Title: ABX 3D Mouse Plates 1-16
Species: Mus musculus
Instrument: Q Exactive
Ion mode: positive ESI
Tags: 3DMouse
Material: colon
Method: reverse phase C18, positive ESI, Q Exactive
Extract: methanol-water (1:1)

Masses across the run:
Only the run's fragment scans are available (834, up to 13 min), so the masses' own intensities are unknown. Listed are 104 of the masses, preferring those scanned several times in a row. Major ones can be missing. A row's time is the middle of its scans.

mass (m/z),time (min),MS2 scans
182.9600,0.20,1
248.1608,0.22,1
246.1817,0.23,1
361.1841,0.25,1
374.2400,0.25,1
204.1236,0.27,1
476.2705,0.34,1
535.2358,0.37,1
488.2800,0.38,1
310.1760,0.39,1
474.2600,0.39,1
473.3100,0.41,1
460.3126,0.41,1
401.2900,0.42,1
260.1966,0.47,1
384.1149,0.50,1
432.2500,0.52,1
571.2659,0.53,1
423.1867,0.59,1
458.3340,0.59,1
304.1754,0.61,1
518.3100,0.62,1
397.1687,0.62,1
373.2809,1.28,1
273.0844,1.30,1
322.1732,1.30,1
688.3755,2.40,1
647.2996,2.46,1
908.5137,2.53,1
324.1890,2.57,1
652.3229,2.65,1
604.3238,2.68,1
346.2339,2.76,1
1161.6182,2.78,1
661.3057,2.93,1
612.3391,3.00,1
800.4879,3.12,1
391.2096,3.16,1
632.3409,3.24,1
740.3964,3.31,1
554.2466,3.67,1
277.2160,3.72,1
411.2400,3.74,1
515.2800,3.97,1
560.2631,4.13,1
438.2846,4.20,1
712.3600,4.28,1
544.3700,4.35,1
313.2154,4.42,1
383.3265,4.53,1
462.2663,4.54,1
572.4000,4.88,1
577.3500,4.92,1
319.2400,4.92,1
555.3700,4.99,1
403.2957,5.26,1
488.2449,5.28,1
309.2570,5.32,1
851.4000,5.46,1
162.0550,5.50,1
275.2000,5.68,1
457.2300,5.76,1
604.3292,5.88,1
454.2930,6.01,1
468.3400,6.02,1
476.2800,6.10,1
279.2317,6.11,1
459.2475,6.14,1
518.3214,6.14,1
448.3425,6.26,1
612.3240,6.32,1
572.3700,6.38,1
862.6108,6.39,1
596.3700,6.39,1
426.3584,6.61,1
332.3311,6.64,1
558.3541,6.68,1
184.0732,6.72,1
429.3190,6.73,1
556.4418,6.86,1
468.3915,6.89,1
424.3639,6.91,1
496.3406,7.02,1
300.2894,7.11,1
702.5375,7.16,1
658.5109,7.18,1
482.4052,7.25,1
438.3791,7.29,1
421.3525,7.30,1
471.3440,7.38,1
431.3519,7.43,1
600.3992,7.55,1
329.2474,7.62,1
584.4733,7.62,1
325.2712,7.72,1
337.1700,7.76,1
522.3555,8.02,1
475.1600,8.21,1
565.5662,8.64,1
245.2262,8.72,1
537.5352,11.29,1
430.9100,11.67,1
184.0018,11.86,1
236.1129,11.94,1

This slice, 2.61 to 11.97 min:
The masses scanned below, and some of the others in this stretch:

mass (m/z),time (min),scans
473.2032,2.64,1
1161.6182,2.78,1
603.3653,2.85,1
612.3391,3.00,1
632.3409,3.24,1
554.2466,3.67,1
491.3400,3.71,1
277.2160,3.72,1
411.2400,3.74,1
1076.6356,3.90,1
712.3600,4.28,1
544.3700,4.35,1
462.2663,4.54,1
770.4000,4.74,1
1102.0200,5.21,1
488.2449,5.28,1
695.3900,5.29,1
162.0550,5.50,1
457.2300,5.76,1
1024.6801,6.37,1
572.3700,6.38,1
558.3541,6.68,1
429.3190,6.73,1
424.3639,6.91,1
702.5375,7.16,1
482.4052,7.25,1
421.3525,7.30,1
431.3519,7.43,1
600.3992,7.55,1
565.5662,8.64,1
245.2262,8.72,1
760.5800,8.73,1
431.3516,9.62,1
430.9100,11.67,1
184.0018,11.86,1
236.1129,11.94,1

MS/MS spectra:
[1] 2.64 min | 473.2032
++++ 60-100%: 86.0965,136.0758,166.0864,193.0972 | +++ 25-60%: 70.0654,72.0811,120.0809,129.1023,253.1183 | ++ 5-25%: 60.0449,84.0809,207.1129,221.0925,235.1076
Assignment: Best ion formula, uncertain: C23H29N4O7+. This ion alone may not settle the call. Estimated probability 0.88.
Fragment ions: 253.1183 C12H17N2O4+; 235.1076 C12H15N2O3+; 221.0925 C11H13N2O3+; 207.1129 C11H15N2O2+; 193.0972 C10H13N2O2+; 166.0864 C9H12NO2+; 136.0758 C8H10NO+; 129.1023 C6H13N2O+; 120.0809 C8H10N+; 86.0965 C5H12N+; 84.0809 C5H10N+; 72.0811 C4H10N+; 70.0654 C4H8N+; 60.0449 C2H6NO+

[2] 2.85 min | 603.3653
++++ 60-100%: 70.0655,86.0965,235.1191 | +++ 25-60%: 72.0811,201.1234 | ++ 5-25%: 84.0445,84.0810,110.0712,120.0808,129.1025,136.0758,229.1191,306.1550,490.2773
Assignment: Fragments with one fitting formula: 136.0758 C8H10NO+, 129.1025 C6H13N2O+, 120.0808 C8H10N+, 110.0712 C5H8N3+, 86.0965 C5H12N+, 84.0810 C5H10N+, 84.0445 C4H6NO+, 72.0811 C4H10N+, 70.0655 C4H8N+. Possible markers: 120.0808 (phenylalanine immonium), 110.0712 (histidine immonium), 86.0965 (leucine or isoleucine immonium).

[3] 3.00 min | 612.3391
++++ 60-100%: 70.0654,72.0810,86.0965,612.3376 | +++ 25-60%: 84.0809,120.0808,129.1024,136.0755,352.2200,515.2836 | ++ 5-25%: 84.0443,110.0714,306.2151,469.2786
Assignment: Tentatively CC(C)CC(N)C(=O)NC(C(=O)NC(C(=O)NC(Cc1ccc(O)cc1)C(=O)N1CCCC1C(=O)O)C(C)C)C(C)C or a related isomer (C30H47N5O7, [M+Na]+). This ion alone may not settle the call. Estimated probability 0.51.
Fragment ions: 612.3376 C30H47N5NaO7+ precursor; 515.2836 C25H40N4NaO6+ loss of C5H7NO; 469.2786 C24H38N4NaO4+; 136.0755 C8H10NO+; 129.1024 C6H13N2O+; 120.0808 C8H10N+; 110.0714 C5H8N3+; 86.0965 C5H12N+; 84.0809 C5H10N+; 84.0443 C4H6NO+; 72.0810 C4H10N+; 70.0654 C4H8N+

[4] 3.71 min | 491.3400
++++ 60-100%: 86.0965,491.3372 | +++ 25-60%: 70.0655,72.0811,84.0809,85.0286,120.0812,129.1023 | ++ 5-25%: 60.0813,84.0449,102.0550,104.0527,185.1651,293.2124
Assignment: A weak lead: CAR 18:1;O4, C25H47NO8, [M+H]+. The selected precursor is its M+1 isotope peak. Estimated probability 0.63.

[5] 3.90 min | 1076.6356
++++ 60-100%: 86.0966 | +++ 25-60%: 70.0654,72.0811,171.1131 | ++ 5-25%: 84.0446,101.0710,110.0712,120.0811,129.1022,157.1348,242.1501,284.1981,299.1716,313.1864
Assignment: Fragments with one fitting formula: 171.1131 C8H15N2O2+, 129.1022 C6H13N2O+, 120.0811 C8H10N+, 110.0712 C5H8N3+, 101.0710 C4H9N2O+, 86.0966 C5H12N+, 84.0446 C4H6NO+, 72.0811 C4H10N+, 70.0654 C4H8N+. Possible markers: 110.0712 (histidine immonium), 86.0966 (leucine or isoleucine immonium), 70.0654 (proline immonium).

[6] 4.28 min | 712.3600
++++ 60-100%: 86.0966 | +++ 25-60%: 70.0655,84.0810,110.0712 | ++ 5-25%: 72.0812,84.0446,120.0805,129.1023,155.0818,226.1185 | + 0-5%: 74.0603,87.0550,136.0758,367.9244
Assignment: Fragments with one fitting formula: 155.0818 C7H11N2O2+, 129.1023 C6H13N2O+, 120.0805 C8H10N+, 110.0712 C5H8N3+, 86.0966 C5H12N+, 84.0810 C5H10N+, 84.0446 C4H6NO+, 72.0812 C4H10N+, 70.0655 C4H8N+. Possible markers: 110.0712 (histidine immonium), 86.0966 (leucine or isoleucine immonium), 84.0810 (lysine or pipecolate immonium). Ranked ion formulas (unconfirmed): C41H50N3O8+ 0.10.

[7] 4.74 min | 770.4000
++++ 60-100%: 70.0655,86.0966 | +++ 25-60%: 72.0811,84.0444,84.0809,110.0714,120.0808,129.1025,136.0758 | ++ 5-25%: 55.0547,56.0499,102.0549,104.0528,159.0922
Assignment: Fragments with one fitting formula: 159.0922 C10H11N2+, 136.0758 C8H10NO+, 129.1025 C6H13N2O+, 120.0808 C8H10N+, 110.0714 C5H8N3+, 102.0549 C4H8NO2+, 86.0966 C5H12N+, 84.0809 C5H10N+, 84.0444 C4H6NO+, 72.0811 C4H10N+, 70.0655 C4H8N+, 56.0499 C3H6N+, 55.0547 C4H7+. Possible markers: 136.0758 (tyrosine immonium), 120.0808 (phenylalanine immonium), 110.0714 (histidine immonium).

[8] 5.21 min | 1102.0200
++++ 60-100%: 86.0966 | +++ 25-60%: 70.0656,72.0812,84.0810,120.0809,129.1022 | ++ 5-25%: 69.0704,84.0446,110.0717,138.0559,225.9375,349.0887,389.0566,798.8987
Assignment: Fragments with one fitting formula: 129.1022 C6H13N2O+, 120.0809 C8H10N+, 86.0966 C5H12N+, 84.0810 C5H10N+, 84.0446 C4H6NO+, 72.0812 C4H10N+, 70.0656 C4H8N+, 69.0704 C5H9+. Possible markers: 120.0809 (phenylalanine immonium), 86.0966 (leucine or isoleucine immonium), 84.0810 (lysine or pipecolate immonium).

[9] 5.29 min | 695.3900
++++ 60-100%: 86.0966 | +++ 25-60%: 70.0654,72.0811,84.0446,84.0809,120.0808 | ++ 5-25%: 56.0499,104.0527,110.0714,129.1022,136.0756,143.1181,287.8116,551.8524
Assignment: Fragments with one fitting formula: 143.1181 C7H15N2O+, 136.0756 C8H10NO+, 129.1022 C6H13N2O+, 120.0808 C8H10N+, 110.0714 C5H8N3+, 86.0966 C5H12N+, 84.0809 C5H10N+, 84.0446 C4H6NO+, 72.0811 C4H10N+, 70.0654 C4H8N+, 56.0499 C3H6N+. Possible markers: 136.0756 (tyrosine immonium), 120.0808 (phenylalanine immonium), 86.0966 (leucine or isoleucine immonium). Ranked ion formulas (unconfirmed): C39H55N2O9+ 0.11.

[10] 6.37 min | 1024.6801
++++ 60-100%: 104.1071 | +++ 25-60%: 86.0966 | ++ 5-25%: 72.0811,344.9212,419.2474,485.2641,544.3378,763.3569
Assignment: Fragments with one fitting formula: 104.1071 C5H14NO+, 86.0966 C5H12N+, 72.0811 C4H10N+. Possible markers: 104.1071 (choline), 86.0966 (leucine or isoleucine immonium).

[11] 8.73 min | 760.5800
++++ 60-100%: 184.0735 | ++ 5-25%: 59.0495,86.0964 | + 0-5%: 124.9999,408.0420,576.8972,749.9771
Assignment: Fragments with one fitting formula: 86.0964 C5H12N+, 59.0495 C3H7O+.

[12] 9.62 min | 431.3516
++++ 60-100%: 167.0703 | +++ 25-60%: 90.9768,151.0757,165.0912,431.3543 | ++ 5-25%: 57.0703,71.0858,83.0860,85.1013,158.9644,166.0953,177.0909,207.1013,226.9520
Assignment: Best ion formula, uncertain: C28H47O3+. Estimated probability 0.68.
Fragment ions: 431.3543 C28H47O3+ precursor; 207.1013 C12H15O3+; 177.0909 C11H13O2+; 167.0703 C9H11O3+; 165.0912 C10H13O2+; 151.0757 C9H11O2+; 85.1013 C6H13+; 83.0860 C6H11+; 71.0858 C5H11+; 57.0703 C4H9+
Structure candidates for C28H46O3 [M+H]+, most likely first: CC(=CCC1=C(O)C(C)=C(C)C(=O)C1=O)CCCC(C)CCCC(C)CCCC(C)C: 0.28; CC1=C(C)C2=C(CCC(C)(CCCC(C)CCCC(C)CCCC(C)C)O2)C(=O)C1=O: 0.16; COC1=C(CC=C(C)CCCC(C)CCCC(C)CCCC(C)C)C(=O)C(C)=CC1=O: 0.04; something else: 0.52

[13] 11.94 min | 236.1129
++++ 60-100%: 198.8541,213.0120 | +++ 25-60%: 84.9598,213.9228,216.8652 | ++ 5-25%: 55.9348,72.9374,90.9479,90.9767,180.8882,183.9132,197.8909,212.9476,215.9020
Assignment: Likely inorganic or metal-containing ion. Estimated probability 0.80.

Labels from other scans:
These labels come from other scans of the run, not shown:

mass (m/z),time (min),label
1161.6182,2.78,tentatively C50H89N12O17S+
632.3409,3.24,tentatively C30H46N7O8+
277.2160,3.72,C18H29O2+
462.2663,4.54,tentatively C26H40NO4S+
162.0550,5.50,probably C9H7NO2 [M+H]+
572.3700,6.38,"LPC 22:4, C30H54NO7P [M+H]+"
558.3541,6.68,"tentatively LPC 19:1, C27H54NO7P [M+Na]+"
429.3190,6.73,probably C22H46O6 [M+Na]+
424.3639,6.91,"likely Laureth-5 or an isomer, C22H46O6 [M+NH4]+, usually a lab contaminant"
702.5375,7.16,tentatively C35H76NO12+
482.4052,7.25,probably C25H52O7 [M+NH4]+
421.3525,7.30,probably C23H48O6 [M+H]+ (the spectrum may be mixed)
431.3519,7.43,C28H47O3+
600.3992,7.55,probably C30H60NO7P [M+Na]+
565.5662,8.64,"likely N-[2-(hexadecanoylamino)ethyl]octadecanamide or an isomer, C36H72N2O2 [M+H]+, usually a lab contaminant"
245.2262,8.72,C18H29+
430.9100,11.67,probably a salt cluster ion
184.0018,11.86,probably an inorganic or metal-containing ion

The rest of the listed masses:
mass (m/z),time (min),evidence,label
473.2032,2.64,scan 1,tentatively C23H29N4O7+
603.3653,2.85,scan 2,not assigned
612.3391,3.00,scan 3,"tentatively CC(C)CC(N)C(=O)NC(C(=O)NC(C(=O)NC(Cc1ccc(O)cc1)C(=O)N1CCCC1C(=O)O)C(C)C)C(C)C or an isomer, C30H47N5O7 [M+Na]+"
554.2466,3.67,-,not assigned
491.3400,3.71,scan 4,perhaps an isotope peak of C25H48NO8+
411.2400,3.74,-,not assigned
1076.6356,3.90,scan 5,not assigned
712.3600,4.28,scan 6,not assigned
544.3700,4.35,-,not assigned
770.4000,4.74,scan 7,not assigned
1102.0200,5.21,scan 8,not assigned
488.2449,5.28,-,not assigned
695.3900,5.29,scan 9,not assigned
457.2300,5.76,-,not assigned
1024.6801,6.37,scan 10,not assigned
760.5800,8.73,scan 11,not assigned
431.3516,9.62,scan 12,tentatively C28H47O3+
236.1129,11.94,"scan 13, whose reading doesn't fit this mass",not assigned